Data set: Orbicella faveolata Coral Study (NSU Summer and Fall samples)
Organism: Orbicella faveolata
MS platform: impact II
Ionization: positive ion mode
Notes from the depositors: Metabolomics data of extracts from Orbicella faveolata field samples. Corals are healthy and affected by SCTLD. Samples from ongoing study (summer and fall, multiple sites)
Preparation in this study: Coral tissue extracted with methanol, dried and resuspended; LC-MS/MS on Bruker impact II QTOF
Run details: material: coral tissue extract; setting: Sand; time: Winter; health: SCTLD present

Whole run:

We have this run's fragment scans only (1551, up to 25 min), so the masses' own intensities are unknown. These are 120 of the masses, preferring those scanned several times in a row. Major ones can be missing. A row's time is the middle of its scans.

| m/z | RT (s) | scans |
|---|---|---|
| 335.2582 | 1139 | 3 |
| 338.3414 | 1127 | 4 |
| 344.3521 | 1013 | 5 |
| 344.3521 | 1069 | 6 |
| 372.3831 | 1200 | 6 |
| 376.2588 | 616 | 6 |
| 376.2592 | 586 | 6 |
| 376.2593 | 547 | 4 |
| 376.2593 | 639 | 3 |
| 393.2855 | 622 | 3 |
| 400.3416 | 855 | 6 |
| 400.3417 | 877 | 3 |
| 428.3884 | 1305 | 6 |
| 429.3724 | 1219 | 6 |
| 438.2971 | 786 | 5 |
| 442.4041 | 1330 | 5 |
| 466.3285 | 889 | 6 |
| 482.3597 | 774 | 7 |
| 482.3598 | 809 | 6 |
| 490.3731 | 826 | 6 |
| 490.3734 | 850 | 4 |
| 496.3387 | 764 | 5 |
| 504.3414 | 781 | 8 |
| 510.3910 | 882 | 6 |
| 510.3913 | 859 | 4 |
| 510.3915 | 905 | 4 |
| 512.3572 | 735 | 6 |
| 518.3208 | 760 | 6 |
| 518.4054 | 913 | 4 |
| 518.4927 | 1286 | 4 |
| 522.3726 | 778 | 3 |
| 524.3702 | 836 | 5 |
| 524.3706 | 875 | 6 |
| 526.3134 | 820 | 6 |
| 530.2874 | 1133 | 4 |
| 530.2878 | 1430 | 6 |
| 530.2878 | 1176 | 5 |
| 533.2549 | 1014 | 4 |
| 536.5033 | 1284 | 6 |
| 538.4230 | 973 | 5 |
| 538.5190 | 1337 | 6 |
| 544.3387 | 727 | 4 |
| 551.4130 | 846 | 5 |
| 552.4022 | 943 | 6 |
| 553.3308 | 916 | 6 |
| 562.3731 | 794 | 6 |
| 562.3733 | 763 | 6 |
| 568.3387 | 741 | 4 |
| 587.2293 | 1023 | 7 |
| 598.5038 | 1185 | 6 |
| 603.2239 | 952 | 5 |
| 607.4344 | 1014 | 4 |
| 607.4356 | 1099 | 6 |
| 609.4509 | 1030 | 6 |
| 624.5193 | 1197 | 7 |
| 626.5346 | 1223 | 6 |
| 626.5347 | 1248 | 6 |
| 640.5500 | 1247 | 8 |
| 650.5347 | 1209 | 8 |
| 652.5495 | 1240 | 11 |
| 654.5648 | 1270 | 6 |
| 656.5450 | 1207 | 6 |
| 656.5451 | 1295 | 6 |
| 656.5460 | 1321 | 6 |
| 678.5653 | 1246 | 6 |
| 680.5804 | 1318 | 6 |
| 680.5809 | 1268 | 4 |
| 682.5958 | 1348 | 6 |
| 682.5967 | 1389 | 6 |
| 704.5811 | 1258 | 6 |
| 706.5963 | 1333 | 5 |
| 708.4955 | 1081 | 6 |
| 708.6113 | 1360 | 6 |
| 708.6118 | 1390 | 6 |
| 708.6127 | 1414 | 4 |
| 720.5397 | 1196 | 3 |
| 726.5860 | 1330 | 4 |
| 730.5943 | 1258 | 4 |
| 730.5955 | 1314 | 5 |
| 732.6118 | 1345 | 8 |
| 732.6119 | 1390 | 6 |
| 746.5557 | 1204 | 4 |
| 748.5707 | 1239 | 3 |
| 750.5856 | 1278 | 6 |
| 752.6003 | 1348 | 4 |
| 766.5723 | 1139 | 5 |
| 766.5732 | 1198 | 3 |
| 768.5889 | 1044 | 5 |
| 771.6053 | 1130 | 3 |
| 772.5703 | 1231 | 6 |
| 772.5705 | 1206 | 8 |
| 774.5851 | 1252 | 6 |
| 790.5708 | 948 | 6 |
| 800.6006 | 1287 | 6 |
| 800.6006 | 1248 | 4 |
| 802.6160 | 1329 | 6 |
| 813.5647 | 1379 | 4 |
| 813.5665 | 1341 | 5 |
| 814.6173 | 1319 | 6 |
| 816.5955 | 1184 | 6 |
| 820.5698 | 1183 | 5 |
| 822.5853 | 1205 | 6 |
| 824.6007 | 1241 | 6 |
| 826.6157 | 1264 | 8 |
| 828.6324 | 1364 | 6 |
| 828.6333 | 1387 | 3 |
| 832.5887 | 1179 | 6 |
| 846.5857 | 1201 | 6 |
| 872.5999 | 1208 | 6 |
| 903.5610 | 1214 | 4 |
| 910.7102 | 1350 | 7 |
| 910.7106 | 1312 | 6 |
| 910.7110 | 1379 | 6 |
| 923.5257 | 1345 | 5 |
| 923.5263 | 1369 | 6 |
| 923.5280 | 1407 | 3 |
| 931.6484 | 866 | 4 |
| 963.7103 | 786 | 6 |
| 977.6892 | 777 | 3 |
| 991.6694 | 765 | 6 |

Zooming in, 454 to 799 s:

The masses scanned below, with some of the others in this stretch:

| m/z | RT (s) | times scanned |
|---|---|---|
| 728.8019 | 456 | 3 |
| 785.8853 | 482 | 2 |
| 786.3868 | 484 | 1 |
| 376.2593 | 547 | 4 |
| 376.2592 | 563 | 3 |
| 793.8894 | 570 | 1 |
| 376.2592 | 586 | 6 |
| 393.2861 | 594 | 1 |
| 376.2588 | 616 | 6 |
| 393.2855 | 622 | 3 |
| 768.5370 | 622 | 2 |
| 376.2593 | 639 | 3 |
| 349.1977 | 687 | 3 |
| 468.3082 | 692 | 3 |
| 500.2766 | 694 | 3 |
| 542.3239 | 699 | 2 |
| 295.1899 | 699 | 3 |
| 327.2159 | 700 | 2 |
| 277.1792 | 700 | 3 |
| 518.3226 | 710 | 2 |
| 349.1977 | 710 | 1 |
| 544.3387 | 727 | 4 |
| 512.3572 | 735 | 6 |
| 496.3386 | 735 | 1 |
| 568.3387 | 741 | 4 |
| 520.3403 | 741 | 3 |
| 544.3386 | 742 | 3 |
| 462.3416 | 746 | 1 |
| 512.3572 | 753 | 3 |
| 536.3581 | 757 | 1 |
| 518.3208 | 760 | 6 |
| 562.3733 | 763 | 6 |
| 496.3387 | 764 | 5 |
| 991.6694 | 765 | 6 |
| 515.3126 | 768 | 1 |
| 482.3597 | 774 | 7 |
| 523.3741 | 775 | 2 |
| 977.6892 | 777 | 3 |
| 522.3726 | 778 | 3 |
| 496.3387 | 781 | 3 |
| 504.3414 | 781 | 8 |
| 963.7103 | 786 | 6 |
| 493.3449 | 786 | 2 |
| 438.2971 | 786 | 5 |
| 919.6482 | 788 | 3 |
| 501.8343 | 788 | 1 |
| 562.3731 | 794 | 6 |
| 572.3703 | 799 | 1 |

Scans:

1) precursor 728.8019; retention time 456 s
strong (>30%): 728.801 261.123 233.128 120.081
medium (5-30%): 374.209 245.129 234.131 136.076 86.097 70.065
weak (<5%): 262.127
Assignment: Fragments with one fitting formula: 136.076 C8H10NO+, 120.081 C8H10N+, 86.097 C5H12N+, 70.065 C4H8N+.

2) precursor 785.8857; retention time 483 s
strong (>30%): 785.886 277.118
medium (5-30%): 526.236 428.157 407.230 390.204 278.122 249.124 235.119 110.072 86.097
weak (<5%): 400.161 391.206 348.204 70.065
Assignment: Fragments with one fitting formula: 110.072 C5H8N3+, 86.097 C5H12N+, 70.065 C4H8N+.

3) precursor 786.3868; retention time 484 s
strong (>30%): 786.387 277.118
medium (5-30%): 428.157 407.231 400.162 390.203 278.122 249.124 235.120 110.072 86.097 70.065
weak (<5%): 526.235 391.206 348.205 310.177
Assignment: Fragments with one fitting formula: 110.072 C5H8N3+, 86.097 C5H12N+, 70.065 C4H8N+.

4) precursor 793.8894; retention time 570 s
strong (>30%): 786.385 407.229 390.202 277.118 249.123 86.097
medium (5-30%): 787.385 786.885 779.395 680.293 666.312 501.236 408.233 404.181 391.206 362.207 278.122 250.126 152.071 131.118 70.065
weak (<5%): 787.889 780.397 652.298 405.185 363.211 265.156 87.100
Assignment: Fragments with one fitting formula: 152.071 C8H10NO2+, 131.118 C6H15N2O+, 86.097 C5H12N+, 70.065 C4H8N+.

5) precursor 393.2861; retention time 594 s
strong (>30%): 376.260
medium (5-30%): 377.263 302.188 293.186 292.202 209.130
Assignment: [M+NH4]+ of C21H33N3O3; best candidate, uncertain: CC(C)(C)C(=O)Nc1cc(NC(=O)C(C)(C)C)cc(NC(=O)C(C)(C)C)c1. Estimated probability 0.67. Likely class: Benzene and substituted derivatives.
Structure candidates for C21H33N3O3 [M+NH4]+, most likely first:
- CC(C)(C)C(=O)Nc1cc(NC(=O)C(C)(C)C)cc(NC(=O)C(C)(C)C)c1, p=0.67
- N-[3,5-bis(2-methylbutanoylamino)phenyl]-2-methylbutanamide, CCC(C)C(=O)Nc1cc(NC(=O)C(C)CC)cc(NC(=O)C(C)CC)c1, p=0.05
- something else, p=0.28
Annotated peaks:
- m/z 209.130 C11H17N2O2+
- m/z 292.202 C16H26N3O2+
- m/z 293.186 C16H25N2O3+
- m/z 302.188 C19H26O3+•
- m/z 376.260 C21H34N3O3+

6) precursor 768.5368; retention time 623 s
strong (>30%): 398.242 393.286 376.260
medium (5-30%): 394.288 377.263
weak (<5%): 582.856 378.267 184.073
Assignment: [2M+NH4]+ of C21H33N3O3; best candidate, uncertain: CC(C)(C)C(=O)Nc1cc(NC(=O)C(C)(C)C)cc(NC(=O)C(C)(C)C)c1. Estimated probability 0.65. Likely class: Benzene and substituted derivatives. This ion alone may not settle the call.
Annotated peaks:
- m/z 376.260 C21H34N3O3+
- m/z 393.286 C21H37N4O3+

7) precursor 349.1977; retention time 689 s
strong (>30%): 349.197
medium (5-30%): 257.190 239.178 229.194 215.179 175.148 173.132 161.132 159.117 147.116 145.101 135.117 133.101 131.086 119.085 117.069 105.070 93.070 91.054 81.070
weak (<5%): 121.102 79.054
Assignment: Best ion formula, uncertain: C18H30NaO5+. A better scan would help confirm this. Estimated probability 0.68.
Annotated peaks:
- m/z 79.054 C6H7+
- m/z 81.070 C6H9+
- m/z 91.054 C7H7+
- m/z 93.070 C7H9+
- m/z 105.070 C8H9+
- m/z 117.069 C9H9+
- m/z 119.085 C9H11+
- m/z 121.102 C9H13+
- m/z 131.086 C10H11+
- m/z 133.101 C10H13+
- m/z 135.117 C10H15+
- m/z 145.101 C11H13+
- m/z 147.116 C11H15+
- m/z 159.117 C12H15+
- m/z 161.132 C12H17+
- m/z 173.132 C13H17+
- m/z 175.148 C13H19+
- m/z 215.179 C16H23+
- m/z 257.190 C18H25O+
- m/z 349.197 C18H30NaO5+ precursor

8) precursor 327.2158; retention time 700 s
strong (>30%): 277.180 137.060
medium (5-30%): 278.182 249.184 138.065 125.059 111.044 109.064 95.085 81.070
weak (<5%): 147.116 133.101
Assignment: Best ion formula, uncertain: C18H31O5+. Estimated probability 0.52.
Structure candidates for C18H30O5 [M+H]+, most likely first:
- 11-(2-methoxy-3,4-dimethyl-5-oxofuran-2-yl)undecanoic acid, COC1(CCCCCCCCCCC(=O)O)OC(=O)C(C)=C1C, p=0.23
- COC(=O)CCCCCCCCCCC1(O)OC(=O)C(C)=C1C, p=0.06
- something else, p=0.71
Annotated peaks:
- m/z 81.070 C6H9+
- m/z 95.085 C7H11+
- m/z 109.064 C7H9O+
- m/z 111.044 C6H7O2+
- m/z 125.059 C7H9O2+
- m/z 133.101 C10H13+
- m/z 137.060 C8H9O2+
- m/z 147.116 C11H15+
- m/z 249.184 C16H25O2+
- m/z 277.180 C17H25O3+

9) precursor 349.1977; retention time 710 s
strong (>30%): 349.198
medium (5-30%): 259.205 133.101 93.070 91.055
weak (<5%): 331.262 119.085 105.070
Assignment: Likely formula C18H30O5 ([M+Na]+, ion C18H30NaO5+). A better scan would help confirm this. Estimated probability 0.70.
Annotated peaks:
- m/z 91.055 C7H7+
- m/z 93.070 C7H9+
- m/z 105.070 C8H9+
- m/z 119.085 C9H11+
- m/z 133.101 C10H13+
- m/z 349.198 C18H30NaO5+ precursor

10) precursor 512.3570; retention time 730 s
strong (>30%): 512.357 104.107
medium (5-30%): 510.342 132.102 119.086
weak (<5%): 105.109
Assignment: Tentative formulas, best first: C28H50NO7+ 0.83. Assuming C28H50NO7+: assigned product ions: 132.102 C6H14NO2+, 119.086 C9H11+, 104.107 C5H14NO+.

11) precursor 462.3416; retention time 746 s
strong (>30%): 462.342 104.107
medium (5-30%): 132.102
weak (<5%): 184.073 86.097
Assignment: [M+H]+ of C24H47NO7; a weak lead is LDGCC 14:0, CCCCCCCCCCCCCC(=O)OCC(O)COC(OCC[N+](C)(C)C)C(=O)[O-] or something close to it. Estimated probability 0.63.
Annotated peaks:
- m/z 86.097 C5H12N+
- m/z 104.107 C5H14NO+
- m/z 132.102 C6H14NO2+
- m/z 462.342 C24H48NO7+ precursor

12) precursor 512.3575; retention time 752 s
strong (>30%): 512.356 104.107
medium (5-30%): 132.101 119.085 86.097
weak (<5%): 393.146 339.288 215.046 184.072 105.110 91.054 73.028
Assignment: Fragments with one fitting formula: 119.085 C9H11+, 104.107 C5H14NO+, 86.097 C5H12N+.

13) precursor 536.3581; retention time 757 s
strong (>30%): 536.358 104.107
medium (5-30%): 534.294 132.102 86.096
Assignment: [M+H]+ of C30H49NO7; probably LDGCC 20:5, CCC=CCC=CCC=CCC=CCC=CCCCC(=O)OCC(O)COC(OCC[N+](C)(C)C)C(=O)[O-] or a near isomer. A better scan would help confirm this. Estimated probability 0.73.
Annotated peaks:
- m/z 86.096 C5H12N+
- m/z 104.107 C5H14NO+
- m/z 132.102 C6H14NO2+
- m/z 536.358 C30H50NO7+ precursor

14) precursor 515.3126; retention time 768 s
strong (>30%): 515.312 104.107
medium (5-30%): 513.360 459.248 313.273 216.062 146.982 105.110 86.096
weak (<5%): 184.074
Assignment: Fragments with one fitting formula: 104.107 C5H14NO+, 86.096 C5H12N+.

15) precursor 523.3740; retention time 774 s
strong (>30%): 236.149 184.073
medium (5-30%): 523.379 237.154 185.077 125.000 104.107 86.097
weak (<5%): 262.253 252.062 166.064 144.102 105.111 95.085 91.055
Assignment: Fragments with one fitting formula: 104.107 C5H14NO+, 86.097 C5H12N+.

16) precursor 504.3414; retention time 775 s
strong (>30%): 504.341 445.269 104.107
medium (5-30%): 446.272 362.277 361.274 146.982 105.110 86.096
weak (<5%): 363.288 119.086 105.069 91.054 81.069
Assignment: A weak lead: LPC O-16:0, C24H52NO6P, [M+Na]+. Estimated probability 0.59.
Annotated peaks:
- m/z 86.096 C5H12N+
- m/z 104.107 C5H14NO+
- m/z 146.982 C2H5NaO4P+
- m/z 361.274 C23H37O3+
- m/z 445.269 C21H43NaO6P+
- m/z 504.341 C24H52NNaO6P+ precursor

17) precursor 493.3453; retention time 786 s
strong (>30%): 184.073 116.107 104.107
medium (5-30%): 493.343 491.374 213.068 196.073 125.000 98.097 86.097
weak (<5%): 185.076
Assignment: Fragments with one fitting formula: 116.107 C6H14NO+, 104.107 C5H14NO+, 98.097 C6H12N+, 86.097 C5H12N+.

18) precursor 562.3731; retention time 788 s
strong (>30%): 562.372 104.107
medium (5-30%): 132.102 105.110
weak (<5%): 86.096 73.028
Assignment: [M+H]+ of C32H51NO7; a weak lead is LDGCC 22:6, CCC=CCC=CCC=CCC=CCC=CCC=CCCC(=O)OCC(O)COC(OCC[N+](C)(C)C)C(=O)[O-] or something close to it. Estimated probability 0.66.
Annotated peaks:
- m/z 86.096 C5H12N+
- m/z 104.107 C5H14NO+
- m/z 132.102 C6H14NO2+
- m/z 562.372 C32H52NO7+ precursor

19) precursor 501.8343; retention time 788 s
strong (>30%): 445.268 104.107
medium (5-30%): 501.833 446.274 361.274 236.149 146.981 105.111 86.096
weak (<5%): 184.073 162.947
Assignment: Fragments with one fitting formula: 104.107 C5H14NO+, 86.096 C5H12N+.

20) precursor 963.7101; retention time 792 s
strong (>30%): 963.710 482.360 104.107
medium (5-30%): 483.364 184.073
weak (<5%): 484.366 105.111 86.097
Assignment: This mass peaks at the same time as that of scan 16, and the two masses fit one molecule, C24H52NO6P, as [M+Na]+ there and [2M+H]+ here. So this ion is probably C48H105N2O12P2+.
Annotated peaks:
- m/z 104.107 C5H14NO+
- m/z 482.360 C24H53NO6P+
- m/z 963.710 C48H105N2O12P2+ precursor

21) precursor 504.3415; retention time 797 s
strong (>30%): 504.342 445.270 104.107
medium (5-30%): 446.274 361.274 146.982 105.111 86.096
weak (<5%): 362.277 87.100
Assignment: A weak lead: LPC O-16:0, C24H52NO6P, [M+Na]+. Estimated probability 0.59.
Annotated peaks:
- m/z 86.096 C5H12N+
- m/z 104.107 C5H14NO+
- m/z 146.982 C2H5NaO4P+
- m/z 361.274 C23H37O3+
- m/z 445.270 C21H43NaO6P+
- m/z 504.342 C24H52NNaO6P+ precursor

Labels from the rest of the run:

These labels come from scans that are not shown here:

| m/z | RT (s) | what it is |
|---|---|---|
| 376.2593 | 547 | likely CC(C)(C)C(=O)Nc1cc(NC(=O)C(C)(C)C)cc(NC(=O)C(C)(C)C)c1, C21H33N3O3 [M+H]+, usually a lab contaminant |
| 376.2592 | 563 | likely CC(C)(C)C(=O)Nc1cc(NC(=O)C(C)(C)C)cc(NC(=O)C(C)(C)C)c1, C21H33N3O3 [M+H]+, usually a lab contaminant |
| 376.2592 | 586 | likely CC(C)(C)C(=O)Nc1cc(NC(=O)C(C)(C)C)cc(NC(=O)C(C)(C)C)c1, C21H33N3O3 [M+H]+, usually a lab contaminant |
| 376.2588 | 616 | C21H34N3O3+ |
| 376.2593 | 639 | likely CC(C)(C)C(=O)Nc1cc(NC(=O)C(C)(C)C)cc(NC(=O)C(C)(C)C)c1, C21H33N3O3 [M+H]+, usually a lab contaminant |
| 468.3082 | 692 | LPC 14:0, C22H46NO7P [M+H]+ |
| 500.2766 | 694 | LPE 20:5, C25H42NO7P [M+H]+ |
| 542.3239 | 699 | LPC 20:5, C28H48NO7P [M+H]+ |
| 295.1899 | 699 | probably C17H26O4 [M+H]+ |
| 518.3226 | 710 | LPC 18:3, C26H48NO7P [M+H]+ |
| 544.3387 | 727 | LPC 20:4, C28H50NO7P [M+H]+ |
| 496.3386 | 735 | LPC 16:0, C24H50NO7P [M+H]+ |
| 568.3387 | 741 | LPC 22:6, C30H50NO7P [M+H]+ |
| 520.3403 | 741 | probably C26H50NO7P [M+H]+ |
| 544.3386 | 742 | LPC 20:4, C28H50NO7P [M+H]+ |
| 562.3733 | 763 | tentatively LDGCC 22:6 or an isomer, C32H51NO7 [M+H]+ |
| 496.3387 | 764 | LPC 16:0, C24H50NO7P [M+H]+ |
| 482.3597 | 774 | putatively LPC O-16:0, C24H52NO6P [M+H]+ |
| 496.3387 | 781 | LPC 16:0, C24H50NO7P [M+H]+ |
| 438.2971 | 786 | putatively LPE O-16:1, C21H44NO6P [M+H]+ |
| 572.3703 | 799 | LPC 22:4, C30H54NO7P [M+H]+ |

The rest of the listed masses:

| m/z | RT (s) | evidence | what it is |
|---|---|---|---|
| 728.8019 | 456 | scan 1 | unlabelled |
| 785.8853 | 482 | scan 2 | unlabelled |
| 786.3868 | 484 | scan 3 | unlabelled |
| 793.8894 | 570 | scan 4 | unlabelled |
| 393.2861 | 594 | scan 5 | tentatively CC(C)(C)C(=O)Nc1cc(NC(=O)C(C)(C)C)cc(NC(=O)C(C)(C)C)c1, C21H33N3O3 [M+NH4]+, usually a lab contaminant |
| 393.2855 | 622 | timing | probably [M+NH4]+ of the molecule that gives 768.5370 (C21H33N3O3), usually a lab contaminant |
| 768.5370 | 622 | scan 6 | tentatively CC(C)(C)C(=O)Nc1cc(NC(=O)C(C)(C)C)cc(NC(=O)C(C)(C)C)c1, C21H33N3O3 [2M+NH4]+, usually a lab contaminant |
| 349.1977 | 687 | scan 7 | tentatively C18H30NaO5+ |
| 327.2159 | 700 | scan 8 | tentatively C18H31O5+ |
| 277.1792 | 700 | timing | probably [M+H-H2O]+ of the molecule that gives 295.1899 (C17H26O4) |
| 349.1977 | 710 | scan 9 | probably C18H30O5 [M+Na]+ |
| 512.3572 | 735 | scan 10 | unlabelled |
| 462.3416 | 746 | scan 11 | tentatively LDGCC 14:0 or an isomer, C24H47NO7 [M+H]+ |
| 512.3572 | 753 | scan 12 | unlabelled |
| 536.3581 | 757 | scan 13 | likely LDGCC 20:5 or an isomer, C30H49NO7 [M+H]+ |
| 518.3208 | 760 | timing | probably [M+Na]+ of the molecule that gives 496.3387 (LPC 16:0) |
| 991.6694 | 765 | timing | probably [2M+H]+ of the molecule that gives 496.3387 (LPC 16:0) |
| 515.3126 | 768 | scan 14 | unlabelled |
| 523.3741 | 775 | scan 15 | unlabelled |
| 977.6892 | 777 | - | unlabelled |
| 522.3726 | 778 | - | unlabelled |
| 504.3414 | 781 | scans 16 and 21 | tentatively LPC O-16:0, C24H52NO6P [M+Na]+ |
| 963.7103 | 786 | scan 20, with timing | probably [2M+H]+ of the molecule that gives 504.3414 (tentatively LPC O-16:0) |
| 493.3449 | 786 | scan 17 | unlabelled |
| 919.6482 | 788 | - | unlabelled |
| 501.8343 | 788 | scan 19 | unlabelled |
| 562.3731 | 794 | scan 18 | tentatively LDGCC 22:6 or an isomer, C32H51NO7 [M+H]+ |

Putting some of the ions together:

- At 622 s, 2 masses probably come from one molecule, tentatively CC(C)(C)C(=O)Nc1cc(NC(=O)C(C)(C)C)cc(NC(=O)C(C)(C)C)c1 (C21H33N3O3), usually a lab contaminant: 768.5370 [2M+NH4]+ and 393.2855 [M+NH4]+.
- At 699 s, 2 masses probably come from one molecule, C17H26O4: 295.1899 [M+H]+ and 277.1792 [M+H-H2O]+.
- At 764 s, 3 masses probably come from one molecule, LPC 16:0 (C24H50NO7P): 496.3387 [M+H]+, 518.3208 [M+Na]+ and 991.6694 [2M+H]+.
- At 781 s, 2 masses probably come from one molecule, tentatively LPC O-16:0 (C24H52NO6P): 504.3414 [M+Na]+ and 963.7103 [2M+H]+.